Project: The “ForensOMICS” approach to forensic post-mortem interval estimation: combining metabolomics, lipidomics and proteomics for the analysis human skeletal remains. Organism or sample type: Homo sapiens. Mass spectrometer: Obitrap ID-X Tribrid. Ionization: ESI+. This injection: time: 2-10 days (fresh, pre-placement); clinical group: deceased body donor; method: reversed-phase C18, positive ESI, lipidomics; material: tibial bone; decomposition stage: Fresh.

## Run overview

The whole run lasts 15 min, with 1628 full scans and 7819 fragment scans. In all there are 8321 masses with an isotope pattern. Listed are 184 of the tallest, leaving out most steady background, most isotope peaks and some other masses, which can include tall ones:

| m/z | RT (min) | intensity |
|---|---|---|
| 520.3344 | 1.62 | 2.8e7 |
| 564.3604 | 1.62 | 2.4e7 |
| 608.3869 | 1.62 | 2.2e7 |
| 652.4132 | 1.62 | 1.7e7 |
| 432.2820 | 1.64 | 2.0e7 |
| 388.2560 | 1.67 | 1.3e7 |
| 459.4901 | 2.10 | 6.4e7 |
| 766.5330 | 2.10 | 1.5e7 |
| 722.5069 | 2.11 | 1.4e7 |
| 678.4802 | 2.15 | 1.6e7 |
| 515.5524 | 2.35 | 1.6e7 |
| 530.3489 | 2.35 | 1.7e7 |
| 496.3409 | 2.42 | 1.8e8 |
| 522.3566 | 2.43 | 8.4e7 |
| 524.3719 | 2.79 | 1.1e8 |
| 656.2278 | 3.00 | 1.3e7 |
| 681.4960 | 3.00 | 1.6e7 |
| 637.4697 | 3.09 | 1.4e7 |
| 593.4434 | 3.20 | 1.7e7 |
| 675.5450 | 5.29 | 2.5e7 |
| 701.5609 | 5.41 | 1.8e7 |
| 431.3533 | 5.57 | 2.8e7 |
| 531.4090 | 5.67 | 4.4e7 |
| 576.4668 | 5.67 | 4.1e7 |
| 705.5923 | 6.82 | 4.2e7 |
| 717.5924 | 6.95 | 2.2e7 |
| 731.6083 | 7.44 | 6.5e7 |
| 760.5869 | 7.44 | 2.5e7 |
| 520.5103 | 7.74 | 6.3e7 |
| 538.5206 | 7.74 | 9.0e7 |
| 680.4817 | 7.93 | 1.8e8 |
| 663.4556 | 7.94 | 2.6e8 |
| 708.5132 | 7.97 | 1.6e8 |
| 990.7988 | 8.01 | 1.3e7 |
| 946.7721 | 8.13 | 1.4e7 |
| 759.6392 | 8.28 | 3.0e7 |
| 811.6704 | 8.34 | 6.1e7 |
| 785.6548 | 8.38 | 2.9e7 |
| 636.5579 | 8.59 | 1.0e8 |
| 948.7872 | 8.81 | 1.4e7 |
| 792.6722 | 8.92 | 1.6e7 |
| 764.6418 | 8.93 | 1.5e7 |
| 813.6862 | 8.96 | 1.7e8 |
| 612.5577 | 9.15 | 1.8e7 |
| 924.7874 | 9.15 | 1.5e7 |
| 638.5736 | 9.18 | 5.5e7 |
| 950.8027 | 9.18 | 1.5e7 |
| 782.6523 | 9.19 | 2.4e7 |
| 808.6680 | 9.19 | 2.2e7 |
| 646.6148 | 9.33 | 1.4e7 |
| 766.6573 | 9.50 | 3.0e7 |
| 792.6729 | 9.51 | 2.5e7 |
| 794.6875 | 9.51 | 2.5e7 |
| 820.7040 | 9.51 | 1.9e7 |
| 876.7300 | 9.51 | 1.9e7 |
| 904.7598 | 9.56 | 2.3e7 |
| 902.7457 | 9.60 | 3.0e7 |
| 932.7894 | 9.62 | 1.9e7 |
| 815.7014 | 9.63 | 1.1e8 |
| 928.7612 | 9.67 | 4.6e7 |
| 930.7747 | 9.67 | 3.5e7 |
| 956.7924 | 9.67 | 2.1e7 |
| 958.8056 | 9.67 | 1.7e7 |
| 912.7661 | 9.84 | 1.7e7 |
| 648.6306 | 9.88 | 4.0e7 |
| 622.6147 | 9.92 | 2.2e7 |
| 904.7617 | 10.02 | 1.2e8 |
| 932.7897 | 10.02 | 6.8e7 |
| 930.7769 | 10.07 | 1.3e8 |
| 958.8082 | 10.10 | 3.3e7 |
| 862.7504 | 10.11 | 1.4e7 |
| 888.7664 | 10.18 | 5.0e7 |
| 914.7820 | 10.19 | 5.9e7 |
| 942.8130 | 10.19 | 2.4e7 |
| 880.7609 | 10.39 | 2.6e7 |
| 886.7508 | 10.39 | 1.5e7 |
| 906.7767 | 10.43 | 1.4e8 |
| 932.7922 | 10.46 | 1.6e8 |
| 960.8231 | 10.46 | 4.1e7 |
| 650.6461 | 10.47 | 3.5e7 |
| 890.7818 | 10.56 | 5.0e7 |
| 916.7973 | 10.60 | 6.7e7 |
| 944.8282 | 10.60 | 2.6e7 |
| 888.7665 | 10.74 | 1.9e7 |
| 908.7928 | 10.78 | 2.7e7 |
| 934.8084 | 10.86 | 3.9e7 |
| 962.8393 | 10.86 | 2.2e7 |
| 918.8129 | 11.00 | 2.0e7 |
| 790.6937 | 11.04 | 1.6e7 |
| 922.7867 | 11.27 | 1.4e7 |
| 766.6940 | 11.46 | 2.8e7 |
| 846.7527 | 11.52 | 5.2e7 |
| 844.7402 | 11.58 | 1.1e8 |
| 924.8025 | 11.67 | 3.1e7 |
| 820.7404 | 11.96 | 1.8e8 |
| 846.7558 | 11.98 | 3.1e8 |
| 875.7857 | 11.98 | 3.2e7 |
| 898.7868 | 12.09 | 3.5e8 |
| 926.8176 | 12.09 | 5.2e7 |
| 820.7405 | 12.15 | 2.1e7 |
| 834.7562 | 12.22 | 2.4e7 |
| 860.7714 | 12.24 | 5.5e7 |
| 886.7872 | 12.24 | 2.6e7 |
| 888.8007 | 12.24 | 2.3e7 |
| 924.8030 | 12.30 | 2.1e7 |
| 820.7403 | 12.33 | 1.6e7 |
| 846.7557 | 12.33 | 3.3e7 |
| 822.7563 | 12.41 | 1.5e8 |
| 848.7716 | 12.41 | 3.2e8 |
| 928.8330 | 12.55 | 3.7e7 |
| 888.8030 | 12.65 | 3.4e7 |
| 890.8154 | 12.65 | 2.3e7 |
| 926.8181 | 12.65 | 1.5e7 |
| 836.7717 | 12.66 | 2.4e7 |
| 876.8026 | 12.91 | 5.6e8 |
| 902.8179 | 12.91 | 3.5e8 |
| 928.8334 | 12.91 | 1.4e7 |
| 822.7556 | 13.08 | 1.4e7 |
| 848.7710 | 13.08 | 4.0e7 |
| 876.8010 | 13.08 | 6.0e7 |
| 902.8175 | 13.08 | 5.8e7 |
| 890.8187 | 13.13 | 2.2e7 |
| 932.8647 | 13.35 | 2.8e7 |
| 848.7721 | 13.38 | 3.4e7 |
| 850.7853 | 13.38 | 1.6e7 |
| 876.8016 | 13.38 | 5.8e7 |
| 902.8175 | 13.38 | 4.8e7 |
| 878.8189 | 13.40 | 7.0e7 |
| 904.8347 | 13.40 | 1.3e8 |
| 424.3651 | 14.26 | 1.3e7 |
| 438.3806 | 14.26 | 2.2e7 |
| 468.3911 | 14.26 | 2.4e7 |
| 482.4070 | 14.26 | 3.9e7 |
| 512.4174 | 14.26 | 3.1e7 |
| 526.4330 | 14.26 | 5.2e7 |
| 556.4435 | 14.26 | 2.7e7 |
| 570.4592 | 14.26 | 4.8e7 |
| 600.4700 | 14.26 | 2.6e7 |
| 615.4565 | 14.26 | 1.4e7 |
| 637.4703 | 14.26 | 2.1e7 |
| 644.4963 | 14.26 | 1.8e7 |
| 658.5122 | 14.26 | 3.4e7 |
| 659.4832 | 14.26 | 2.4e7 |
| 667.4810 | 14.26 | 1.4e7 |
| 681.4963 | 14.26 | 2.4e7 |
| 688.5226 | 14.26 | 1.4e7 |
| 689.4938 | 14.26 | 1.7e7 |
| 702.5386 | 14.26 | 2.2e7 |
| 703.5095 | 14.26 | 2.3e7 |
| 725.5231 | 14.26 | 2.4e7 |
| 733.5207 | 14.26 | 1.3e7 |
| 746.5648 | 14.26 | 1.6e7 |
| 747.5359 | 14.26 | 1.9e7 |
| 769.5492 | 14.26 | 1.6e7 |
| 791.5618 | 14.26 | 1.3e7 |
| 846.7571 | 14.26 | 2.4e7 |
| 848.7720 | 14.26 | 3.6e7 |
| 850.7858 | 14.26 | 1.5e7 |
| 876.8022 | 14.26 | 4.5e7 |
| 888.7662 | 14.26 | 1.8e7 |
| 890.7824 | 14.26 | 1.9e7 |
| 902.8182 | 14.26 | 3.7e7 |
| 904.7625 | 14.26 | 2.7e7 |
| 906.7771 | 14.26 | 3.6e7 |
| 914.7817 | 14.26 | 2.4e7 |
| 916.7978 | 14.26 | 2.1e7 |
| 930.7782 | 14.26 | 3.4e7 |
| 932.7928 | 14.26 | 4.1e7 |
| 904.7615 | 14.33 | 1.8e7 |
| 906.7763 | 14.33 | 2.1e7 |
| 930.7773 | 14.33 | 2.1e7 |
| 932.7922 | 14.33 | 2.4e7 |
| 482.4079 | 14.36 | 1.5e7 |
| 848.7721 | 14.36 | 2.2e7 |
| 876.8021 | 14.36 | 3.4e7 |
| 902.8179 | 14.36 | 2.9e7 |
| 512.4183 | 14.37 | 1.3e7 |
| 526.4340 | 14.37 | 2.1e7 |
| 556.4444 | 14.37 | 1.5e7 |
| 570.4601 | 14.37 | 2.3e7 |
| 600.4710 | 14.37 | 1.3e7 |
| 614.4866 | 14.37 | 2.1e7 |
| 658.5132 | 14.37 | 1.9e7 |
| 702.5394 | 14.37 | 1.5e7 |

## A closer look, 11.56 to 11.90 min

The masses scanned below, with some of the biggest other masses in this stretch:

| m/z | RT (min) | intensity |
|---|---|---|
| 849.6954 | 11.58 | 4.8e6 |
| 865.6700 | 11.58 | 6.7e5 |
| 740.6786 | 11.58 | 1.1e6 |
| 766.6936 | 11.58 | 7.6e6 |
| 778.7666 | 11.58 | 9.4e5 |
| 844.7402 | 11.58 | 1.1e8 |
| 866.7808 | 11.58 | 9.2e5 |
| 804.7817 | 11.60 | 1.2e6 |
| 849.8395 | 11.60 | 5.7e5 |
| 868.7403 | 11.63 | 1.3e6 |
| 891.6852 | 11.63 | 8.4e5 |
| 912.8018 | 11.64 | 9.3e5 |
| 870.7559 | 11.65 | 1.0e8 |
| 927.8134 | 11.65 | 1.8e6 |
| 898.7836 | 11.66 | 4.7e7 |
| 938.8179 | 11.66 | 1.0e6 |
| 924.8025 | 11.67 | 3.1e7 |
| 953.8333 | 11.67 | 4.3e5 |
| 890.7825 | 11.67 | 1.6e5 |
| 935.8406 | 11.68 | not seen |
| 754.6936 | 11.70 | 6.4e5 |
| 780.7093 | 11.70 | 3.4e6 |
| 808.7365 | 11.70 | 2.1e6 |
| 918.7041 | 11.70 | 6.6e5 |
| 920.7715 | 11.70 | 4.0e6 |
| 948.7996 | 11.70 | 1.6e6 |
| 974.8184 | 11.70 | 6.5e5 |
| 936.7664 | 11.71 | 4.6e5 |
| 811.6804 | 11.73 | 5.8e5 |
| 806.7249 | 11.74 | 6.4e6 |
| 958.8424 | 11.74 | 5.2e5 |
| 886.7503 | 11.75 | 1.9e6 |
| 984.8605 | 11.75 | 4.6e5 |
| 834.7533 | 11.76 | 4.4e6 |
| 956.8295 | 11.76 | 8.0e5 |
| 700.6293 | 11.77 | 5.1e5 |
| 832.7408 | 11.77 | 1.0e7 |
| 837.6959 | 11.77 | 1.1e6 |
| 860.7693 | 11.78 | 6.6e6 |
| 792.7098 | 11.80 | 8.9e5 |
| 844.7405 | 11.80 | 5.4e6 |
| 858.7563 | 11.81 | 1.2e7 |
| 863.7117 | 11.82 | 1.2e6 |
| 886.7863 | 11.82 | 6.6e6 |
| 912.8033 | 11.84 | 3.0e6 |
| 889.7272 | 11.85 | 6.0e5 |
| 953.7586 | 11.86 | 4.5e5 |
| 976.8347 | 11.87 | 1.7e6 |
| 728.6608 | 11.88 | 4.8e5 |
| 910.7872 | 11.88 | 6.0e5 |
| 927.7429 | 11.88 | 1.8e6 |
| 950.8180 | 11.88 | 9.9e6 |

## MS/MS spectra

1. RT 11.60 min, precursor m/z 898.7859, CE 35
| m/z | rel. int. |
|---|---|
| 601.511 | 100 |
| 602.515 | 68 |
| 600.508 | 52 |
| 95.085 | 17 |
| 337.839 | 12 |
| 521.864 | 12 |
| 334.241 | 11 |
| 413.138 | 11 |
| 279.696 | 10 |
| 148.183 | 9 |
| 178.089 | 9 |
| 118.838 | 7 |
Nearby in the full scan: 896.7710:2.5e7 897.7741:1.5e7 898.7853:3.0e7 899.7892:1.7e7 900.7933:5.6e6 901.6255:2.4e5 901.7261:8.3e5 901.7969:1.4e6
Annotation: Ion formula C57H104NO6+; adduct and structure open.

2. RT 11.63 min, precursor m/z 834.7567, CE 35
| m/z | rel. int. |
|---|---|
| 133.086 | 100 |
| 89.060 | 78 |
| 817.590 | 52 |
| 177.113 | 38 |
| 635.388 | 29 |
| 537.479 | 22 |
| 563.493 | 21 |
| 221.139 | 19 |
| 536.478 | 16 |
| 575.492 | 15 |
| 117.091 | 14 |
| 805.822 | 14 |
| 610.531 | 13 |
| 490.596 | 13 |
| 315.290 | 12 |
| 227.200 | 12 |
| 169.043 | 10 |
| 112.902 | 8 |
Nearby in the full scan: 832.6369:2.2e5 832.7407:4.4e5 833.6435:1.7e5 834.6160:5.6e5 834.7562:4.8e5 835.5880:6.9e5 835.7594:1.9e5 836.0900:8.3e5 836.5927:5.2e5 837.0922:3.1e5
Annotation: Tentative composition C52H100NO6+. This scan alone may not settle the call. Confidence 0.74. The spectrum may be mixed.
Peaks:
- m/z 117.091 C6H13O2+
- m/z 227.200 C14H27O2+
- m/z 315.290 C19H39O3+
- m/z 563.493 C35H65NO4+•
- m/z 575.492 C36H65NO4+•

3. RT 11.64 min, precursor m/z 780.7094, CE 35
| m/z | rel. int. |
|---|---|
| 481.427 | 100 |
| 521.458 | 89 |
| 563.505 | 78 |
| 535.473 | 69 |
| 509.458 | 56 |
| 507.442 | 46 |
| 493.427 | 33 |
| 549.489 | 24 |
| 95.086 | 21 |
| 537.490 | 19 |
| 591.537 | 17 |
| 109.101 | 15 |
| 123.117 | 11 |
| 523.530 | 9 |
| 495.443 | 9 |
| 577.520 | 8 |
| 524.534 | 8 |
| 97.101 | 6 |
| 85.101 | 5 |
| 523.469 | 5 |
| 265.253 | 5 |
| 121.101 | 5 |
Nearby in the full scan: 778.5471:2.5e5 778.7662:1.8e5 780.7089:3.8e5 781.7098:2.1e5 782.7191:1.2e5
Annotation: Lipid: TG 45:1 (C48H90O6, [M+NH4]+). Sum composition; the individual chains are not resolved.
Peaks:
- m/z 85.101 C6H13+
- m/z 95.086 C7H11+
- m/z 97.101 C7H13+
- m/z 109.101 C8H13+
- m/z 121.101 C9H13+
- m/z 123.117 C9H15+
- m/z 265.253 C18H33O+
- m/z 481.427 C30H57O4+
- m/z 493.427 C31H57O4+
- m/z 495.443 C31H59O4+
- m/z 507.442 C32H59O4+
- m/z 509.458 C32H61O4+
- m/z 521.458 C33H61O4+
- m/z 535.473 C34H63O4+
- m/z 537.490 C34H65O4+
- m/z 549.489 C35H65O4+
- m/z 563.505 C36H67O4+
- m/z 577.520 C37H69O4+
- m/z 591.537 C38H71O4+

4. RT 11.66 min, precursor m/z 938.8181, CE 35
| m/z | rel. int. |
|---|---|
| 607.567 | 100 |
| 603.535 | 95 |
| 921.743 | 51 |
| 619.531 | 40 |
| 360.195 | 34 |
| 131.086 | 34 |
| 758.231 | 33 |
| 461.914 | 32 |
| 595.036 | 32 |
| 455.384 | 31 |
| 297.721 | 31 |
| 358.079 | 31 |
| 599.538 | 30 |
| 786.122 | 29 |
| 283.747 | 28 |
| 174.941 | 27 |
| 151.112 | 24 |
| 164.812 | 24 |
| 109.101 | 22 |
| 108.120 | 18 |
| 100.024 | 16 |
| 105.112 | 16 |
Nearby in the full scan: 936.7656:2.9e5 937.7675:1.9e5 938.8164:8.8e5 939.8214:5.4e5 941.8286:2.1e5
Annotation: Ion formula C60H108NO6+; adduct and structure open.

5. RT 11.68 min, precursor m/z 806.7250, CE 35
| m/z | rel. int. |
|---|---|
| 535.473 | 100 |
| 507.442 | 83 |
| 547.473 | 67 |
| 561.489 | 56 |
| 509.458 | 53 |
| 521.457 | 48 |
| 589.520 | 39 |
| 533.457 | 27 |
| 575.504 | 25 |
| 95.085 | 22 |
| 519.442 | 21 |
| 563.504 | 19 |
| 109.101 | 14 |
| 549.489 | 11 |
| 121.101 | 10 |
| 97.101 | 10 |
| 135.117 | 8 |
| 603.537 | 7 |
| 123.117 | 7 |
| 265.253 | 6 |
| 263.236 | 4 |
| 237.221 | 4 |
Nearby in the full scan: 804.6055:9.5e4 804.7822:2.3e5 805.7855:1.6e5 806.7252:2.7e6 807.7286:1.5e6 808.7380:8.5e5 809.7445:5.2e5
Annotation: [M+NH4]+ of TG 47:2, C50H92O6 (rule-based lipid annotation). Sum composition; the individual chains are not resolved.
Peaks:
- m/z 95.085 C7H11+
- m/z 97.101 C7H13+
- m/z 109.101 C8H13+
- m/z 121.101 C9H13+
- m/z 123.117 C9H15+
- m/z 135.117 C10H15+
- m/z 237.221 C16H29O+
- m/z 263.236 C18H31O+
- m/z 265.253 C18H33O+
- m/z 507.442 C32H59O4+
- m/z 509.458 C32H61O4+
- m/z 519.442 C33H59O4+
- m/z 521.457 C33H61O4+
- m/z 533.457 C34H61O4+
- m/z 535.473 C34H63O4+
- m/z 547.473 C35H63O4+
- m/z 549.489 C35H65O4+
- m/z 561.489 C36H65O4+
- m/z 563.504 C36H67O4+
- m/z 575.504 C37H67O4+
- m/z 589.520 C38H69O4+
- m/z 603.537 C39H71O4+

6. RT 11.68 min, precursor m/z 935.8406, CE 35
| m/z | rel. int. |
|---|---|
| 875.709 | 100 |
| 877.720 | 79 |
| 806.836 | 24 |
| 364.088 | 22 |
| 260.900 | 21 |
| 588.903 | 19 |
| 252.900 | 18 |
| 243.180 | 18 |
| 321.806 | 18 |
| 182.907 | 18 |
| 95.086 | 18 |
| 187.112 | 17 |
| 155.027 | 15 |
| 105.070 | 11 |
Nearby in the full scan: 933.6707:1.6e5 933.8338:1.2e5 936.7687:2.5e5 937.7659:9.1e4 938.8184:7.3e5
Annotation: Ion formula C57H111N2O7+; adduct and structure open. Another ion of the same compound would help confirm this. Some main peaks are unassigned, so the spectrum may be mixed.

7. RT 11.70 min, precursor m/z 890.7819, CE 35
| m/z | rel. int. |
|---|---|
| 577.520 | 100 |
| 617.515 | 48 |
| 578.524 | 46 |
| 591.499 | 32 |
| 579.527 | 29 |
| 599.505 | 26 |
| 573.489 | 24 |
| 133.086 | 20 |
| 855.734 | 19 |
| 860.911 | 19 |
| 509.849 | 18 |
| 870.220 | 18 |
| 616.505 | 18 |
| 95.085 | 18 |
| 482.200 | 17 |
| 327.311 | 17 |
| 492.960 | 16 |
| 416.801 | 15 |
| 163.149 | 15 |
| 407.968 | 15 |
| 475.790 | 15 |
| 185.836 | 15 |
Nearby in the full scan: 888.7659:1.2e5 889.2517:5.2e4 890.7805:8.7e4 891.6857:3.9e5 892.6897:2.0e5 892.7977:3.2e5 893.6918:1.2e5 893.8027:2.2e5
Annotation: Ion formula C55H104NO7+; adduct and structure open. This scan alone may not settle the call.

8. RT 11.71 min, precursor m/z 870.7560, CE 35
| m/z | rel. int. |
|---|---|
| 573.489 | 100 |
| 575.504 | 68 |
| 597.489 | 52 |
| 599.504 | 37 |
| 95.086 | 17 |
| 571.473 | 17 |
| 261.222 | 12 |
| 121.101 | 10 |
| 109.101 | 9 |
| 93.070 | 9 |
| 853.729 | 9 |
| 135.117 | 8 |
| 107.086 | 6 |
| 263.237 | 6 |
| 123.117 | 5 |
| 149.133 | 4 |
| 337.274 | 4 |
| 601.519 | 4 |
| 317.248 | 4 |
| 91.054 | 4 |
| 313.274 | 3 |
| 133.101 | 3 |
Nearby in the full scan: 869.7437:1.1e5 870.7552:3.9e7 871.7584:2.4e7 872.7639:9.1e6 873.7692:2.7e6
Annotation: triacylglycerol; TG 52:5; C55H96O6; [M+NH4]+.
Peaks:
- m/z 93.070 C7H9+
- m/z 95.086 C7H11+
- m/z 107.086 C8H11+
- m/z 109.101 C8H13+
- m/z 121.101 C9H13+
- m/z 123.117 C9H15+
- m/z 135.117 C10H15+
- m/z 149.133 C11H17+
- m/z 261.222 C18H29O+
- m/z 263.237 C18H31O+
- m/z 337.274 C21H37O3+
- m/z 571.473 C37H63O4+
- m/z 573.489 C37H65O4+
- m/z 575.504 C37H67O4+
- m/z 597.489 C39H65O4+
- m/z 599.504 C39H67O4+
- m/z 853.729 C55H97O6+

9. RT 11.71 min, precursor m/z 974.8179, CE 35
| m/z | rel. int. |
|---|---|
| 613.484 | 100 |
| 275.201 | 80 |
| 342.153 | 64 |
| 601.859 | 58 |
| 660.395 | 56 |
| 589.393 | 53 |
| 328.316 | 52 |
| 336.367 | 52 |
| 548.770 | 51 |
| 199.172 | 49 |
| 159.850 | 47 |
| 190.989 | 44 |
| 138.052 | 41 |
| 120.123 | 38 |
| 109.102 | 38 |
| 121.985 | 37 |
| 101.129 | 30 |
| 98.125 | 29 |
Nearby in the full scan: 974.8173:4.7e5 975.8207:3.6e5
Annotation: Tentative composition C63H108NO6+. Some main peaks are unassigned, so the spectrum may be mixed.

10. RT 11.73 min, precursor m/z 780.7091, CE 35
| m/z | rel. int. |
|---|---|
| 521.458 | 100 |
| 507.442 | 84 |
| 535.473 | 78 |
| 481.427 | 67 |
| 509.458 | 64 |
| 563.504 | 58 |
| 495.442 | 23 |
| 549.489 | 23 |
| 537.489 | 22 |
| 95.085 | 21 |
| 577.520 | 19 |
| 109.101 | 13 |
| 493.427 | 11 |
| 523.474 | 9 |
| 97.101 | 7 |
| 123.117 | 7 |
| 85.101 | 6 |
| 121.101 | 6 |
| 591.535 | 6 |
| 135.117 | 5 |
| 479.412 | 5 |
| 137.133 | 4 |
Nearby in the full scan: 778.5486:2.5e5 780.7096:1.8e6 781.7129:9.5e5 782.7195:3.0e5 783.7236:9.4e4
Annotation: triacylglycerol; TG 45:1; C48H90O6; [M+NH4]+.
Peaks:
- m/z 85.101 C6H13+
- m/z 95.085 C7H11+
- m/z 97.101 C7H13+
- m/z 109.101 C8H13+
- m/z 121.101 C9H13+
- m/z 123.117 C9H15+
- m/z 135.117 C10H15+
- m/z 137.133 C10H17+
- m/z 479.412 C30H55O4+
- m/z 481.427 C30H57O4+
- m/z 493.427 C31H57O4+
- m/z 495.442 C31H59O4+
- m/z 507.442 C32H59O4+
- m/z 509.458 C32H61O4+
- m/z 521.458 C33H61O4+
- m/z 523.474 C33H63O4+
- m/z 535.473 C34H63O4+
- m/z 537.489 C34H65O4+
- m/z 549.489 C35H65O4+
- m/z 563.504 C36H67O4+
- m/z 577.520 C37H69O4+
- m/z 591.535 C38H71O4+

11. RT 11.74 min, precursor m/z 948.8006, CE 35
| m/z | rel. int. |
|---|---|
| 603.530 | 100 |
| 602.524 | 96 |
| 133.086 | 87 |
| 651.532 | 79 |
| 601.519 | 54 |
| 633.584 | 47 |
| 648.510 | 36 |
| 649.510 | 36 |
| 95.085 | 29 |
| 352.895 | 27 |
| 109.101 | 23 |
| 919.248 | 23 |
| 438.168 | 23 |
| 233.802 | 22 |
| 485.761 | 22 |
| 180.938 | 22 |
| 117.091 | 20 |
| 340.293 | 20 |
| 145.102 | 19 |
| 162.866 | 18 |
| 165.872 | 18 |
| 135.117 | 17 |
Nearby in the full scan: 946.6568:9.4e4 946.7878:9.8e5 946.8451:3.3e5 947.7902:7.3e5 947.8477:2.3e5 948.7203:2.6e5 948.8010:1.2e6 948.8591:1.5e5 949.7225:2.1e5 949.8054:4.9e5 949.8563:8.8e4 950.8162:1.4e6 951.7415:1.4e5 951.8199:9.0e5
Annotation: Ion formula C61H106NO6+; adduct and structure open. This scan alone may not settle the call.

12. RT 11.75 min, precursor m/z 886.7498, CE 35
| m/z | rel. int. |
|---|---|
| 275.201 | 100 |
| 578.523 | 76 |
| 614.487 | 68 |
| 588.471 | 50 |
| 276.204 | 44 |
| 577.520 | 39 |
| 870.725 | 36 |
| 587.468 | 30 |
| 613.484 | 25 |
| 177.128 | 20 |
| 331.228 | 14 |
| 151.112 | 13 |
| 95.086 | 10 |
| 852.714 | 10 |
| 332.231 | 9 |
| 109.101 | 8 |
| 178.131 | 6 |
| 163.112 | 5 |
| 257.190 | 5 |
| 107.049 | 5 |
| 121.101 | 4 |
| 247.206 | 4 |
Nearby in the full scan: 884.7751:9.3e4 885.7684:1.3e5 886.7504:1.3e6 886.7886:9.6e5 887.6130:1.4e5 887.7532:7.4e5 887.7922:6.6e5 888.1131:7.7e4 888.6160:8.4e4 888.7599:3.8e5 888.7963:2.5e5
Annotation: Ion formula C55H100NO7+; adduct and structure open. This scan alone may not settle the call.

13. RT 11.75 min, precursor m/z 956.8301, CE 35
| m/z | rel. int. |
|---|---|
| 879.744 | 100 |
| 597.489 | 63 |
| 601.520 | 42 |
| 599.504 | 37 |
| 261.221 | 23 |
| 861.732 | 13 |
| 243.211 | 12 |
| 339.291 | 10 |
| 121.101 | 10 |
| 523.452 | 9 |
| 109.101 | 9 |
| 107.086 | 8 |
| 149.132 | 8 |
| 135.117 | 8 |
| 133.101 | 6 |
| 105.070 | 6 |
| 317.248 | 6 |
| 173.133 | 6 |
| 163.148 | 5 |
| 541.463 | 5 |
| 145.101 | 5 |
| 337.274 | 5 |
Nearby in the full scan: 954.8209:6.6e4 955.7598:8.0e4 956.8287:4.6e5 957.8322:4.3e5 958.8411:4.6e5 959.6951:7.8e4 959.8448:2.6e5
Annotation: By mass alone: 173.133 C13H17+, 149.132 C11H17+, 135.117 C10H15+, 121.101 C9H13+, 109.101 C8H13+, 107.086 C8H11+, 105.070 C8H9+.

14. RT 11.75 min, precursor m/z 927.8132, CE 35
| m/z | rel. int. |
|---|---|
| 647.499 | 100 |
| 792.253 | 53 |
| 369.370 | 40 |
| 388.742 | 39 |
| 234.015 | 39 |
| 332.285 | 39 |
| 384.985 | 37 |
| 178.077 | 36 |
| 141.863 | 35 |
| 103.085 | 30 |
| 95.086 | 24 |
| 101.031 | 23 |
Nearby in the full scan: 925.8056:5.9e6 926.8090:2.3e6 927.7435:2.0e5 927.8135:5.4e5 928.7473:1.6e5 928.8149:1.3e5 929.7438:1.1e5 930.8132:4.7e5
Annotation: Tentative composition C58H107N2O6+. Another ion of the same compound would help confirm this.

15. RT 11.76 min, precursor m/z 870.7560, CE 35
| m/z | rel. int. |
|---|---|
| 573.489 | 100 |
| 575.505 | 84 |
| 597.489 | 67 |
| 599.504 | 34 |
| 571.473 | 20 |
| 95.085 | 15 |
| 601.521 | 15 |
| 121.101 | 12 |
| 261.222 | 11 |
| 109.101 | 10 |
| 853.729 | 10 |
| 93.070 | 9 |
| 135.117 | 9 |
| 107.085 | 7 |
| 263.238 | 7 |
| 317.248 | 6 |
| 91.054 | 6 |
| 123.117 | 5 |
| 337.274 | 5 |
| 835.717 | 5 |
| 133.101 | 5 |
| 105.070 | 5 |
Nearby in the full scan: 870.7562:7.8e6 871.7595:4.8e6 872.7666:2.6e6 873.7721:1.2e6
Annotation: [M+NH4]+ of TG 52:5, C55H96O6 (rule-based lipid annotation). Sum composition; the individual chains are not resolved.
Peaks:
- m/z 91.054 C7H7+
- m/z 93.070 C7H9+
- m/z 95.085 C7H11+
- m/z 105.070 C8H9+
- m/z 107.085 C8H11+
- m/z 109.101 C8H13+
- m/z 121.101 C9H13+
- m/z 123.117 C9H15+
- m/z 135.117 C10H15+
- m/z 261.222 C18H29O+
- m/z 263.238 C18H31O+
- m/z 317.248 C21H33O2+
- m/z 337.274 C21H37O3+
- m/z 571.473 C37H63O4+
- m/z 573.489 C37H65O4+
- m/z 575.505 C37H67O4+
- m/z 597.489 C39H65O4+
- m/z 599.504 C39H67O4+
- m/z 601.521 C39H69O4+
- m/z 835.717 C55H95O5+
- m/z 853.729 C55H97O6+

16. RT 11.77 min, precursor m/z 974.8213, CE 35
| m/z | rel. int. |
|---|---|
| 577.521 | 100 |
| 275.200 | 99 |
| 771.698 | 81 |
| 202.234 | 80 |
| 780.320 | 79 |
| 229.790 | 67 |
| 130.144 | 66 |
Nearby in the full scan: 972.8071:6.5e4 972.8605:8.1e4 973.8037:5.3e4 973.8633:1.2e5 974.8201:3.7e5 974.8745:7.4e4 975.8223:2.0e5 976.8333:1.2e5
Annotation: Tentative composition C63H108NO6+. This scan alone may not settle the call. Some main peaks are unassigned, so the spectrum may be mixed.

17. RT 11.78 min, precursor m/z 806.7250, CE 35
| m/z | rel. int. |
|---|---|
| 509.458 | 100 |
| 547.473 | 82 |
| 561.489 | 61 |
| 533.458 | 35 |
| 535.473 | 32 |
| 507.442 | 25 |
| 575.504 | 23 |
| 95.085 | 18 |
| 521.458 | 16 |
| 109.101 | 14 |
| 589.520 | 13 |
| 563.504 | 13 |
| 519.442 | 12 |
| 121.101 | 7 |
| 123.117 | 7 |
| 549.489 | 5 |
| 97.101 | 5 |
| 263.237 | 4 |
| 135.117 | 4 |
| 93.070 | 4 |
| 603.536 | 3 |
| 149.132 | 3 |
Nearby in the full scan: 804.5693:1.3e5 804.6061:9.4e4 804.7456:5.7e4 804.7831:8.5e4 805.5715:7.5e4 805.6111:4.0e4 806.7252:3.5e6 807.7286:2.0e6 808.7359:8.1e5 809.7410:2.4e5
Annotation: Lipid: TG 47:2 (C50H92O6, [M+NH4]+). Sum composition; the individual chains are not resolved.
Peaks:
- m/z 95.085 C7H11+
- m/z 97.101 C7H13+
- m/z 109.101 C8H13+
- m/z 121.101 C9H13+
- m/z 123.117 C9H15+
- m/z 135.117 C10H15+
- m/z 263.237 C18H31O+
- m/z 507.442 C32H59O4+
- m/z 509.458 C32H61O4+
- m/z 519.442 C33H59O4+
- m/z 521.458 C33H61O4+
- m/z 533.458 C34H61O4+
- m/z 535.473 C34H63O4+
- m/z 547.473 C35H63O4+
- m/z 549.489 C35H65O4+
- m/z 561.489 C36H65O4+
- m/z 563.504 C36H67O4+
- m/z 575.504 C37H67O4+
- m/z 589.520 C38H69O4+

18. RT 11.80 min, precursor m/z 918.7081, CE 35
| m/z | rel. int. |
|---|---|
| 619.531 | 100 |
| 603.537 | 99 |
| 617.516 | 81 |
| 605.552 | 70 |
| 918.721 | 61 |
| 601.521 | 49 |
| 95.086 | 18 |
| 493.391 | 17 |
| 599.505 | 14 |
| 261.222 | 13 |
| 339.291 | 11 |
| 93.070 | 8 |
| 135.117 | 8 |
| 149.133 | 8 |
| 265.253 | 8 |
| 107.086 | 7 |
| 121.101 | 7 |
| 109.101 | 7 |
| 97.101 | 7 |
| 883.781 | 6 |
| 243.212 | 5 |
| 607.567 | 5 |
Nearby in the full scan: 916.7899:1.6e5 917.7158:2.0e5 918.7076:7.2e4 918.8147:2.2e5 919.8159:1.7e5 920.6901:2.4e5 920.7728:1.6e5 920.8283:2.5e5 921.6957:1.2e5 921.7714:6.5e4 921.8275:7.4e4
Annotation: By mass alone: 149.133 C11H17+, 135.117 C10H15+, 121.101 C9H13+, 109.101 C8H13+, 107.086 C8H11+, 97.101 C7H13+, 95.086 C7H11+, 93.070 C7H9+. The spectrum may be mixed.

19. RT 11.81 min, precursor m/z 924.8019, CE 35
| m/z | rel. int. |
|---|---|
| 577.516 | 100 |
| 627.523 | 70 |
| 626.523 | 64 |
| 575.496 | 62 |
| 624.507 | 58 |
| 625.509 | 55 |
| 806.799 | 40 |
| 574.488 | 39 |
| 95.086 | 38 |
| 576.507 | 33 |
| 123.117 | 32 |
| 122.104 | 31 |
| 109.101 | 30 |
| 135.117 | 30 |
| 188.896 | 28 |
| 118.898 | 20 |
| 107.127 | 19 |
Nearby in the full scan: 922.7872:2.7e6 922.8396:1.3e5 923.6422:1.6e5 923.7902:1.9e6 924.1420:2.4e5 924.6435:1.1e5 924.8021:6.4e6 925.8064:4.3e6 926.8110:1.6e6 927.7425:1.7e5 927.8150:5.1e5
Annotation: Ion formula C59H106NO6+; adduct and structure open.

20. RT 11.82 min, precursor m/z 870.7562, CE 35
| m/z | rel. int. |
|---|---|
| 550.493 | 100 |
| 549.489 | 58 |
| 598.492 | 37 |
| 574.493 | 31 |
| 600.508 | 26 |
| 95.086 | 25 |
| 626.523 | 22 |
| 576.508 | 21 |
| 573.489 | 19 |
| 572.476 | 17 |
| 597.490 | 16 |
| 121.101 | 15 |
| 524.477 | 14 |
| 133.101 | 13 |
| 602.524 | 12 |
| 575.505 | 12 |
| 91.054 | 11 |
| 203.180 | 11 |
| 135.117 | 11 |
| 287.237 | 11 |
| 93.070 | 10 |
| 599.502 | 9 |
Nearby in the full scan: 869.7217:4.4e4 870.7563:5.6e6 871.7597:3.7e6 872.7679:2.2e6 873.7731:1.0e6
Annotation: Ion formula C55H100NO6+; adduct and structure open.

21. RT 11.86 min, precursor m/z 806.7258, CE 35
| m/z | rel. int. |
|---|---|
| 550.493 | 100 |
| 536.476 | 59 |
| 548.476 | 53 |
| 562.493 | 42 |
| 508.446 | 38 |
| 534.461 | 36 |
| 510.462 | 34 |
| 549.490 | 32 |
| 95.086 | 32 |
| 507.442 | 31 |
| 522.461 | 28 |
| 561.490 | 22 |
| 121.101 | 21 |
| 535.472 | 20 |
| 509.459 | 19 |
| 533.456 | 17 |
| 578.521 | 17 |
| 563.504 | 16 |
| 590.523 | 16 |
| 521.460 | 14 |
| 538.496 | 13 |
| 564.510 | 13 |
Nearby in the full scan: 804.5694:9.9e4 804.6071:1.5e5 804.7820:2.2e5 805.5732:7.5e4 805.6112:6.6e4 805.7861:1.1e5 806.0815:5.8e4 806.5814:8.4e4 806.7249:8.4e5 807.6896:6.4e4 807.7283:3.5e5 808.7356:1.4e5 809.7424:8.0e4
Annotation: Lipid: TG 47:2 (C50H92O6, [M+NH4]+).
Peaks:
- m/z 95.086 C7H11+
- m/z 121.101 C9H13+
- m/z 507.442 C32H59O4+
- m/z 533.456 C34H61O4+
- m/z 535.472 C34H63O4+
- m/z 549.490 C35H65O4+
- m/z 561.490 C36H65O4+
- m/z 563.504 C36H67O4+

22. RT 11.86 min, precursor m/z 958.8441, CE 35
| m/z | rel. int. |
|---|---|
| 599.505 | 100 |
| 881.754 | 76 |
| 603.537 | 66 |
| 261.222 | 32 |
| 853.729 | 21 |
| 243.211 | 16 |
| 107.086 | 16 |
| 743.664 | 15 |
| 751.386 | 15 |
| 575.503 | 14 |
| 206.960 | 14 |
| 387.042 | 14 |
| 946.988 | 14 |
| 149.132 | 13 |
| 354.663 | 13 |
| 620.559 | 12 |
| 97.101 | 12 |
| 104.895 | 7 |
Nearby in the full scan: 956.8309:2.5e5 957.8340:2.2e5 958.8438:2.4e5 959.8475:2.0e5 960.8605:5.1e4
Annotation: By mass alone: 149.132 C11H17+, 107.086 C8H11+, 97.101 C7H13+.

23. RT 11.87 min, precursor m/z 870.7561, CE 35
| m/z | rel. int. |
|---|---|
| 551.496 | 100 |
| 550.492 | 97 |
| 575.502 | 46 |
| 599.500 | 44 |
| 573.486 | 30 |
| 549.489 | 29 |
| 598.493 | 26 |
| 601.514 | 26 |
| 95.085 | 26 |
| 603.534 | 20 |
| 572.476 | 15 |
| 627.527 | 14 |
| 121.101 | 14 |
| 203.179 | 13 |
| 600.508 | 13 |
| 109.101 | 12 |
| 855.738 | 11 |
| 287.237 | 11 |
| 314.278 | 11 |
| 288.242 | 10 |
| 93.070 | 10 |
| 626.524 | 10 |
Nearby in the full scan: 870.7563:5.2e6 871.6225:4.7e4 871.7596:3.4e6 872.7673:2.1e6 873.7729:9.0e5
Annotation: [M+NH4]+ of TG 52:5, C55H96O6 (rule-based lipid annotation). Sum composition; the individual chains are not resolved.
Peaks:
- m/z 93.070 C7H9+
- m/z 95.085 C7H11+
- m/z 109.101 C8H13+
- m/z 121.101 C9H13+
- m/z 203.179 C15H23+
- m/z 287.237 C20H31O+
- m/z 549.489 C35H65O4+
- m/z 573.486 C37H65O4+
- m/z 575.502 C37H67O4+
- m/z 603.534 C39H71O4+

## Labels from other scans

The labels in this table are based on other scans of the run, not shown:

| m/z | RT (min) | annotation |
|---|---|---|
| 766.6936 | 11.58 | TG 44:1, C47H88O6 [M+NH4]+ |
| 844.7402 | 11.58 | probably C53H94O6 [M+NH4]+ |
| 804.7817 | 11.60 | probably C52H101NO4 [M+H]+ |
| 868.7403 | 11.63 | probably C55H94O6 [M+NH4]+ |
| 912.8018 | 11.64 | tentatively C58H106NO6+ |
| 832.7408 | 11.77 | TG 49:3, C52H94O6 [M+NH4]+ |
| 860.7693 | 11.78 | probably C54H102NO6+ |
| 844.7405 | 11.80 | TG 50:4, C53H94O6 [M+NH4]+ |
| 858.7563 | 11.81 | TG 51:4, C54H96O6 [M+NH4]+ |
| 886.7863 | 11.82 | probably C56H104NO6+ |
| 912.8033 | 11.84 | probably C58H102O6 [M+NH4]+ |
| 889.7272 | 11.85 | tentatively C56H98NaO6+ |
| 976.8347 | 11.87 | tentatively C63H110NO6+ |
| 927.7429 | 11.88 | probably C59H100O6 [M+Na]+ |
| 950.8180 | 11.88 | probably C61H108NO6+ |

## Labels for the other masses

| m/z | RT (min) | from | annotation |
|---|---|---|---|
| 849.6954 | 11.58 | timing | probably [M+Na]+ of the molecule that gives 844.7402 (C53H94O6) |
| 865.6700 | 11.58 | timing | probably [M+K]+ of the molecule that gives 844.7402 (C53H94O6) |
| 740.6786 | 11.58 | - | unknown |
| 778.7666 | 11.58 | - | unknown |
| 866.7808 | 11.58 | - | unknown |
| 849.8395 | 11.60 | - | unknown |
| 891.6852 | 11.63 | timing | probably [M+K]+ of the molecule that gives 870.7559 (TG 52:5) |
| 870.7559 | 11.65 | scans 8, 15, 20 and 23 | TG 52:5, C55H96O6 [M+NH4]+ |
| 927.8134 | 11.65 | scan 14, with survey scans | probably an isotope peak of 924.8025, and not the ion that its scan alone suggests |
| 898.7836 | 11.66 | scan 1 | probably C57H104NO6+ |
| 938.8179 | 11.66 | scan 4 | probably C60H108NO6+ |
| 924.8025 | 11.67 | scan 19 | probably C59H106NO6+ |
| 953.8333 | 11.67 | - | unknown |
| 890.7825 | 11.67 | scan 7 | probably C55H104NO7+ |
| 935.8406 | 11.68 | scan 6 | probably C57H111N2O7+ (the spectrum may be mixed) (not in the survey scan, so doubtful) |
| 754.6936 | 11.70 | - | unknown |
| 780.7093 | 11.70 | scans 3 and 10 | TG 45:1, C48H90O6 [M+NH4]+ |
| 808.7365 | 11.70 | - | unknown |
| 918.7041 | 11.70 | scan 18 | unknown |
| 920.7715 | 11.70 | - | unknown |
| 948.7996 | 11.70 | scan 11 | probably C61H106NO6+ |
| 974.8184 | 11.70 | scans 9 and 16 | tentatively C63H108NO6+ (the spectrum may be mixed) |
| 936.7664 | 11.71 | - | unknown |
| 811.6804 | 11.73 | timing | probably [M+Na]+ of the molecule that gives 806.7249 (TG 47:2) |
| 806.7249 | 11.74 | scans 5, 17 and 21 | TG 47:2, C50H92O6 [M+NH4]+ |
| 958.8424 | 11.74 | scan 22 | unknown |
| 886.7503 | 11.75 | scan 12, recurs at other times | probably C55H100NO7+ (perhaps background, or a peak's tail) |
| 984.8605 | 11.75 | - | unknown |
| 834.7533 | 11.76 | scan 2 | tentatively C52H100NO6+ (the spectrum may be mixed) |
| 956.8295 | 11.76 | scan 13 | unknown |
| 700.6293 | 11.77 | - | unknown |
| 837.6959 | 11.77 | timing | probably [M+Na]+ of the molecule that gives 832.7408 (TG 49:3) |
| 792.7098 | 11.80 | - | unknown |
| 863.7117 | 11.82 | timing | probably [M+Na]+ of the molecule that gives 858.7563 (TG 51:4) |
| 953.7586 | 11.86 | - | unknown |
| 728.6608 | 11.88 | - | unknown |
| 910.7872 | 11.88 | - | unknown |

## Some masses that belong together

- At 11.58 min, 3 masses probably come from one molecule, C53H94O6: 844.7402 [M+NH4]+, 849.6954 [M+Na]+ and 865.6700 [M+K]+.
- At 11.65 min, 2 masses probably come from one molecule, TG 52:5 (C55H96O6): 870.7559 [M+NH4]+ and 891.6852 [M+K]+.
- At 11.74 min, 2 masses probably come from one molecule, TG 47:2 (C50H92O6): 806.7249 [M+NH4]+ and 811.6804 [M+Na]+.
- At 11.77 min, 2 masses probably come from one molecule, TG 49:3 (C52H94O6): 832.7408 [M+NH4]+ and 837.6959 [M+Na]+.
- At 11.81 min, 2 masses probably come from one molecule, TG 51:4 (C54H96O6): 858.7563 [M+NH4]+ and 863.7117 [M+Na]+.